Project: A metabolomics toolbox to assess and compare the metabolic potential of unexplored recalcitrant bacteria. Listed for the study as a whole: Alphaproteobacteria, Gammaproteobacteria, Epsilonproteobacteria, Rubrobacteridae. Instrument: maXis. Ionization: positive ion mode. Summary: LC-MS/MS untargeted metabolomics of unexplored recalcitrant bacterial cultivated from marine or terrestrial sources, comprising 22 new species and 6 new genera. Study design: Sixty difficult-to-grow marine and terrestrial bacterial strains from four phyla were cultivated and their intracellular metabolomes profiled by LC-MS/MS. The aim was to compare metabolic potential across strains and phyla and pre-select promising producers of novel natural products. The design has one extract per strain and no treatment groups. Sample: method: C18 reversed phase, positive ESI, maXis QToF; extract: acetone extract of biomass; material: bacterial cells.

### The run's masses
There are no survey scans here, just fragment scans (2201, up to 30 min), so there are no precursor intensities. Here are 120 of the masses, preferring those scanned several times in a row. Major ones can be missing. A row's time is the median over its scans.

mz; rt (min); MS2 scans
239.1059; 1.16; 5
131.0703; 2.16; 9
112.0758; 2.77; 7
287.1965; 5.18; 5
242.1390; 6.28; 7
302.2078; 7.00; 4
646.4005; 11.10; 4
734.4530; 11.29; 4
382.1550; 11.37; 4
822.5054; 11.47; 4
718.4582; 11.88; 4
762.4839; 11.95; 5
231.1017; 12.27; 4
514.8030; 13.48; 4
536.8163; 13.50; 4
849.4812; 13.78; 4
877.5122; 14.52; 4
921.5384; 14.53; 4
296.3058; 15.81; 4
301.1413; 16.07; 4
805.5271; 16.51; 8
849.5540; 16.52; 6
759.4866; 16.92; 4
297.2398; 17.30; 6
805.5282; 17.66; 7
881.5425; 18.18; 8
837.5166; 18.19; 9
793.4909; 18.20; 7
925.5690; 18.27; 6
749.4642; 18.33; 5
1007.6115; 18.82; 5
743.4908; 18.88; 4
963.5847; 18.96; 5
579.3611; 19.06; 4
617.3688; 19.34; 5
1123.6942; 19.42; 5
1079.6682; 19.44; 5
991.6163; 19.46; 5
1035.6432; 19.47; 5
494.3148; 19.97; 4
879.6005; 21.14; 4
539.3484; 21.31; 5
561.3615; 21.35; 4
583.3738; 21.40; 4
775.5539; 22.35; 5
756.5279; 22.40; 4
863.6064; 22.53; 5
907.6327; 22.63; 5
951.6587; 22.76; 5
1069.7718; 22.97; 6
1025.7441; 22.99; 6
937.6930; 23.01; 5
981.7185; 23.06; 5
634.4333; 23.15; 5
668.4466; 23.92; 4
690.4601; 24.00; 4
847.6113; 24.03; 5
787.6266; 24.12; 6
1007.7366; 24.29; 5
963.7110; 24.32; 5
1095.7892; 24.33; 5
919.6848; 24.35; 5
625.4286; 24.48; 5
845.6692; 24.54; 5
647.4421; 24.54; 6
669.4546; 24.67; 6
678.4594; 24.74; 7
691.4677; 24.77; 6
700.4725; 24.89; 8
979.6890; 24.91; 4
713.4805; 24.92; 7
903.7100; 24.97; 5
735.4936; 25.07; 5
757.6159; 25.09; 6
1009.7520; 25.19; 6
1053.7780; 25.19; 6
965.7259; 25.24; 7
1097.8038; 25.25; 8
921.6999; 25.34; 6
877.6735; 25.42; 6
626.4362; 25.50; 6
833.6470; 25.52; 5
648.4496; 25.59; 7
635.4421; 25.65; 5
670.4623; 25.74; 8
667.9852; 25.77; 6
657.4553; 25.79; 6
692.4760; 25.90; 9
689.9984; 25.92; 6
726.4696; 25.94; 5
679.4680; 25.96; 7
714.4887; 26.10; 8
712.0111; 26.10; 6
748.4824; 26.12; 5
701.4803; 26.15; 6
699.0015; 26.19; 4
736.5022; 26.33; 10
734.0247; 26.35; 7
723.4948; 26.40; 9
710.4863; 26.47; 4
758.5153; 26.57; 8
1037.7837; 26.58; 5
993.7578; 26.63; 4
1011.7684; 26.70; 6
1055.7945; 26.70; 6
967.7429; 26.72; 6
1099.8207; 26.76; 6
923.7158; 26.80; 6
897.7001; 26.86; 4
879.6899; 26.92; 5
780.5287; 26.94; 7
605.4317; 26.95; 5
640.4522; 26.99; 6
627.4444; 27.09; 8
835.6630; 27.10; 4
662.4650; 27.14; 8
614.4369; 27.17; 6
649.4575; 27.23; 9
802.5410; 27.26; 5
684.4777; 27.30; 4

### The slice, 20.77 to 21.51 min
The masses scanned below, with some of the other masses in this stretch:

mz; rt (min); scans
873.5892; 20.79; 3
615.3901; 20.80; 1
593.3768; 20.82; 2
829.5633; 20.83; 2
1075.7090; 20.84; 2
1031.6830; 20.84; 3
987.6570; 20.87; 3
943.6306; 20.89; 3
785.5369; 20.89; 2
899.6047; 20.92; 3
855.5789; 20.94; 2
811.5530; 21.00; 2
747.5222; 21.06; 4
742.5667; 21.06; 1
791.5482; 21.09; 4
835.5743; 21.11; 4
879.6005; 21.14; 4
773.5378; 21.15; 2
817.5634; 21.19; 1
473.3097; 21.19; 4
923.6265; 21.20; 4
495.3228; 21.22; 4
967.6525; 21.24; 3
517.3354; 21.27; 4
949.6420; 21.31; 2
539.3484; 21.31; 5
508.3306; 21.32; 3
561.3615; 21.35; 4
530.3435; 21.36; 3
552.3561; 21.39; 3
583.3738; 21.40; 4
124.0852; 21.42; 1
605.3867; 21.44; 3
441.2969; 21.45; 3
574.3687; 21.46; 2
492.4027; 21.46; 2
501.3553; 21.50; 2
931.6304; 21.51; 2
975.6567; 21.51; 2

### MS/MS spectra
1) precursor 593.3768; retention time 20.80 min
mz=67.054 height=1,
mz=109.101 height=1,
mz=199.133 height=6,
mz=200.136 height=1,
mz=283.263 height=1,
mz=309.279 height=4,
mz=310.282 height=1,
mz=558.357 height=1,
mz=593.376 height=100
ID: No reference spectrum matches. Formula: undetermined. By mass alone: 109.101 C8H13+, 67.054 C5H7+.

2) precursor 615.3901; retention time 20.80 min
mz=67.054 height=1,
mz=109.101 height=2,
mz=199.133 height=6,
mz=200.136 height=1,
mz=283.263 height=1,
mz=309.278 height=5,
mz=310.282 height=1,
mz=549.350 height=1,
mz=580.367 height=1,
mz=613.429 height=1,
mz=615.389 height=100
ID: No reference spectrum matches. Formula: undetermined. By mass alone: 109.101 C8H13+, 67.054 C5H7+.

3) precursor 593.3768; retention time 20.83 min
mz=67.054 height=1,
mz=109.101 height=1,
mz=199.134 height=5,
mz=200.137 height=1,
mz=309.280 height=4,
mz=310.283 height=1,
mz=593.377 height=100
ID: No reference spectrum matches. Formula: undetermined. By mass alone: 109.101 C8H13+, 67.054 C5H7+.

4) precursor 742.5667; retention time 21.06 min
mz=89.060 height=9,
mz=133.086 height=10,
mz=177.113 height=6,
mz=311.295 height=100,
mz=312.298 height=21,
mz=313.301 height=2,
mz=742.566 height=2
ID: Tentatively CCCCCCCCCCCCCCCCCC(=O)OCCOCCOCCOCCOCCOCCOCCOCCOCCOCCO or a related isomer (C38H76O12, [M+NH4]+). (p = 0.69).
Peak formulas, by exact mass: 89.060: C4H9O2+; 133.086: C6H13O3+; 177.113: C8H17O4+; 311.295: C20H39O2+; 742.566: C38H80NO12+ (precursor)

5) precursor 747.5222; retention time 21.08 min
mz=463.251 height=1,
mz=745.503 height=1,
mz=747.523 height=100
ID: Elutes with scan 4, and together they fit one molecule, C38H76O12, as [M+NH4]+ there and [M+Na]+ here. So this ion is probably C38H76NaO12+.

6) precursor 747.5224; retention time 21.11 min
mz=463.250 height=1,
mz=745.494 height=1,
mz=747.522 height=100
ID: Elutes with scan 4, and together they fit one molecule, C38H76O12, as [M+NH4]+ there and [M+Na]+ here. So this ion is probably C38H76NaO12+.

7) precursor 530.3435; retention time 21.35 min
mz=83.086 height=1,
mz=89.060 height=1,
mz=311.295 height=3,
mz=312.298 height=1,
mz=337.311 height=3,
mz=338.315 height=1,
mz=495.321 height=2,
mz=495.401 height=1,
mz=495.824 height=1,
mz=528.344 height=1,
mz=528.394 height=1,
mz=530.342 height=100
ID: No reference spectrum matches. Formula: undetermined. By mass alone: 89.060 C4H9O2+, 83.086 C6H11+. Possible markers: 89.060 (polyethylene glycol unit).

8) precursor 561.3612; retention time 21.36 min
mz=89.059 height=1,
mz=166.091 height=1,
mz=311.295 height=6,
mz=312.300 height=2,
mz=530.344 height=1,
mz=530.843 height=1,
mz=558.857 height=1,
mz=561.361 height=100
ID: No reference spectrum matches. Formula: undetermined. By mass alone: 89.059 C4H9O2+.

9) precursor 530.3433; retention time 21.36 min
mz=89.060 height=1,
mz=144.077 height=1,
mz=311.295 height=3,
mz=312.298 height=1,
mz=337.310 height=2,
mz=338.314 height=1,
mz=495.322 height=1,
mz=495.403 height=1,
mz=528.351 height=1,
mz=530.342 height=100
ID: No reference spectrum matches. Formula: undetermined. By mass alone: 144.077 C5H10N3O2+, 89.060 C4H9O2+. Possible markers: 89.060 (polyethylene glycol unit).

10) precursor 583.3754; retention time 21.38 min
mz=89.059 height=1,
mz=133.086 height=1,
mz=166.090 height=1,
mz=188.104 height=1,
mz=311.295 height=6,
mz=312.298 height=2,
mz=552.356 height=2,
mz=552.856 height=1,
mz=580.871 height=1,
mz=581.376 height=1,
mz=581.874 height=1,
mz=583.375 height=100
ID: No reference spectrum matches. Formula: undetermined. By mass alone: 133.086 C6H13O3+, 89.059 C4H9O2+.

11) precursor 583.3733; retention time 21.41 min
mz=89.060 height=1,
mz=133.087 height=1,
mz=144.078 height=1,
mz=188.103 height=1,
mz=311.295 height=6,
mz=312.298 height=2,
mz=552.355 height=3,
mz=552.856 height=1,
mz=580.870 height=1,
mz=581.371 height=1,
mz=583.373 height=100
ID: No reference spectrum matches. Formula: undetermined. By mass alone: 133.087 C6H13O3+, 89.060 C4H9O2+.

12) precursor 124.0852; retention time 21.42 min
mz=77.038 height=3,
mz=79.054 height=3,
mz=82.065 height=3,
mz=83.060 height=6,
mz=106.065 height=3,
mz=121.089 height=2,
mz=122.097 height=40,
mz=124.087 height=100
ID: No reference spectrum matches. Formula: undetermined. By mass alone: 83.060 C4H7N2+, 82.065 C5H8N+, 79.054 C6H7+, 77.038 C6H5+.

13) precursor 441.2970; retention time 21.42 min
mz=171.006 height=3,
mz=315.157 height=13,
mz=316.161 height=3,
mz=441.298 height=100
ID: Tentatively Diisononyl phthalate, CC(C)CCCCCCOC(=O)c1ccccc1C(=O)OCCCCCCC(C)C or a related isomer (C26H42O4, [M+Na]+). (p = 0.52). Class: Benzene and substituted derivatives.
Peak formulas, by exact mass: 315.157: C17H24NaO4+ loss of C9H18; 441.298: C26H42NaO4+ (precursor)

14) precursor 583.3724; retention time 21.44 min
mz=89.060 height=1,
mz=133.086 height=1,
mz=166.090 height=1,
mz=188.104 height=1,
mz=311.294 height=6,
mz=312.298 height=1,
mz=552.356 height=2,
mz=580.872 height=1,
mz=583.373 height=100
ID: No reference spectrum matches. Formula: undetermined. By mass alone: 133.086 C6H13O3+, 89.060 C4H9O2+.

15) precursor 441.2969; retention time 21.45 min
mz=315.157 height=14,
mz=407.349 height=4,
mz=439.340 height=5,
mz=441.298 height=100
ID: Tentatively Diisononyl phthalate, CC(C)CCCCCCOC(=O)c1ccccc1C(=O)OCCCCCCC(C)C or a related isomer (C26H42O4, [M+Na]+). A better scan would help confirm this. (p = 0.69).
Peak formulas, by exact mass: 315.157: C17H24NaO4+ loss of C9H18; 441.298: C26H42NaO4+ (precursor)
Candidates for C26H42O4 [M+Na]+, with the chance of each: Diisononyl phthalate, CC(C)CCCCCCOC(=O)c1ccccc1C(=O)OCCCCCCC(C)C: 0.46; Bis(3,5,5-trimethylhexyl) phthalate, CC(CCOC(=O)c1ccccc1C(=O)OCCC(C)CC(C)(C)C)CC(C)(C)C: 0.11; bis(2,4-dimethylheptyl) benzene-1,2-dicarboxylate, CCCC(C)CC(C)COC(=O)c1ccccc1C(=O)OCC(C)CC(C)CCC: 0.07; Dinonyl phthalate, CCCCCCCCCOC(=O)c1ccccc1C(=O)OCCCCCCCCC: 0.05; Di(2,6-dimethyl-4-heptyl) phthalate, CC(C)CC(CC(C)C)OC(=O)c1ccccc1C(=O)OC(CC(C)C)CC(C)C: 0.04; something else: 0.27

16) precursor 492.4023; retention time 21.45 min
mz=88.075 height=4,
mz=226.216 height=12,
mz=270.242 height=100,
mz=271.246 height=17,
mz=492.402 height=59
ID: Tentatively 2-[dodecanoyl(2-hydroxyethyl)amino]ethyl dodecanoate, CCCCCCCCCCCC(=O)OCCN(CCO)C(=O)CCCCCCCCCCC or a related isomer (C28H55NO4, [M+Na]+). (p = 0.54).
Peak formulas, by exact mass: 88.075: C4H10NO+; 226.216: C14H28NO+; 270.242: C16H32NO2+; 492.402: C28H55NNaO4+ (precursor)

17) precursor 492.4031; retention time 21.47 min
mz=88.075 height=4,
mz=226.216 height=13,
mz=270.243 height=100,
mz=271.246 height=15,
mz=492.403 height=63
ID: Tentatively 2-[dodecanoyl(2-hydroxyethyl)amino]ethyl dodecanoate, CCCCCCCCCCCC(=O)OCCN(CCO)C(=O)CCCCCCCCCCC or a related isomer (C28H55NO4, [M+Na]+). (p = 0.54).
Peak formulas, by exact mass: 88.075: C4H10NO+; 226.216: C14H28NO+; 270.243: C16H32NO2+; 492.403: C28H55NNaO4+ (precursor)

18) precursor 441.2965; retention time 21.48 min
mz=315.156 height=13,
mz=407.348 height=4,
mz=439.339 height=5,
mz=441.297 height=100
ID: Tentatively Diisononyl phthalate, CC(C)CCCCCCOC(=O)c1ccccc1C(=O)OCCCCCCC(C)C or a related isomer (C26H42O4, [M+Na]+). A better scan would help confirm this. (p = 0.69).
Peak formulas, by exact mass: 315.156: C17H24NaO4+ loss of C9H18; 441.297: C26H42NaO4+ (precursor)
Candidates for C26H42O4 [M+Na]+, with the chance of each: Diisononyl phthalate, CC(C)CCCCCCOC(=O)c1ccccc1C(=O)OCCCCCCC(C)C: 0.46; Bis(3,5,5-trimethylhexyl) phthalate, CC(CCOC(=O)c1ccccc1C(=O)OCCC(C)CC(C)(C)C)CC(C)(C)C: 0.11; bis(2,4-dimethylheptyl) benzene-1,2-dicarboxylate, CCCC(C)CC(C)COC(=O)c1ccccc1C(=O)OCC(C)CC(C)CCC: 0.07; Dinonyl phthalate, CCCCCCCCCOC(=O)c1ccccc1C(=O)OCCCCCCCCC: 0.05; Di(2,6-dimethyl-4-heptyl) phthalate, CC(C)CC(CC(C)C)OC(=O)c1ccccc1C(=O)OC(CC(C)C)CC(C)C: 0.04; something else: 0.27

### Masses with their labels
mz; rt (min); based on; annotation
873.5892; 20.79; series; likely a PEG-type polymer or detergent, one of a series with steps of C2H4O
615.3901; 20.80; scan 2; unknown
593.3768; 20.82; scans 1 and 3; unknown
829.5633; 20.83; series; likely a PEG-type polymer or detergent, one of a series with steps of C2H4O
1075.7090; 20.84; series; likely a PEG-type polymer or detergent, one of a series with steps of C2H4O
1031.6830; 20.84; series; likely a PEG-type polymer or detergent, one of a series with steps of C2H4O
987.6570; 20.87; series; likely a PEG-type polymer or detergent, one of a series with steps of C2H4O
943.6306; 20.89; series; likely a PEG-type polymer or detergent, one of a series with steps of C2H4O
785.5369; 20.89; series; likely a PEG-type polymer or detergent, one of a series with steps of C2H4O
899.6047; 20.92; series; likely a PEG-type polymer or detergent, one of a series with steps of C2H4O
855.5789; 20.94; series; likely a PEG-type polymer or detergent, one of a series with steps of C2H4O
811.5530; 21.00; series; likely a PEG-type polymer or detergent, one of a series with steps of C2H4O
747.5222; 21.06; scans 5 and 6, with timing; probably [M+Na]+ of the molecule that gives 742.5667 (C38H76O12), usually a lab contaminant
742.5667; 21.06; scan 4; tentatively CCCCCCCCCCCCCCCCCC(=O)OCCOCCOCCOCCOCCOCCOCCOCCOCCOCCO or an isomer, C38H76O12 [M+NH4]+, usually a lab contaminant
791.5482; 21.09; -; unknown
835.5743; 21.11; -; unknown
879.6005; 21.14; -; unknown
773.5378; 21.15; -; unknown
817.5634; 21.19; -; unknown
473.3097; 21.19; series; likely a PEG-type polymer or detergent, one of a series with steps of C2H4O
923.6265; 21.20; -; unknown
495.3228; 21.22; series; likely a PEG-type polymer or detergent, one of a series with steps of C2H4O
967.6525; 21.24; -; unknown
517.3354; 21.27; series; likely a PEG-type polymer or detergent, one of a series with steps of C2H4O
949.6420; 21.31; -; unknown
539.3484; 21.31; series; likely a PEG-type polymer or detergent, one of a series with steps of C2H4O
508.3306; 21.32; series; likely a PEG-type polymer or detergent, one of a series with steps of C2H4O
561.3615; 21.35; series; likely a PEG-type polymer or detergent, one of a series with steps of C2H4O
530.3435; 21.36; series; likely a PEG-type polymer or detergent, one of a series with steps of C2H4O
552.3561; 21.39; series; likely a PEG-type polymer or detergent, one of a series with steps of C2H4O
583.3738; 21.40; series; likely a PEG-type polymer or detergent, one of a series with steps of C2H4O
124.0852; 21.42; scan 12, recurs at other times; unknown (perhaps background, or a peak's tail)
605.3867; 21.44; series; likely a PEG-type polymer or detergent, one of a series with steps of C2H4O
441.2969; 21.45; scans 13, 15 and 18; tentatively Diisononyl phthalate or an isomer, C26H42O4 [M+Na]+, usually a lab contaminant
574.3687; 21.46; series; likely a PEG-type polymer or detergent, one of a series with steps of C2H4O
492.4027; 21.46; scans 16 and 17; tentatively 2-[dodecanoyl(2-hydroxyethyl)amino]ethyl dodecanoate or an isomer, C28H55NO4 [M+Na]+, usually a lab contaminant
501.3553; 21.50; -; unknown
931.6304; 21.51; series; likely a PEG-type polymer or detergent, one of a series with steps of C2H4O
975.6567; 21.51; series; likely a PEG-type polymer or detergent, one of a series with steps of C2H4O

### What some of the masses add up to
- At 21.06 min, 2 masses probably come from one molecule, tentatively CCCCCCCCCCCCCCCCCC(=O)OCCOCCOCCOCCOCCOCCOCCOCCOCCOCCO or an isomer (C38H76O12), usually a lab contaminant: 742.5667 [M+NH4]+ and 747.5222 [M+Na]+.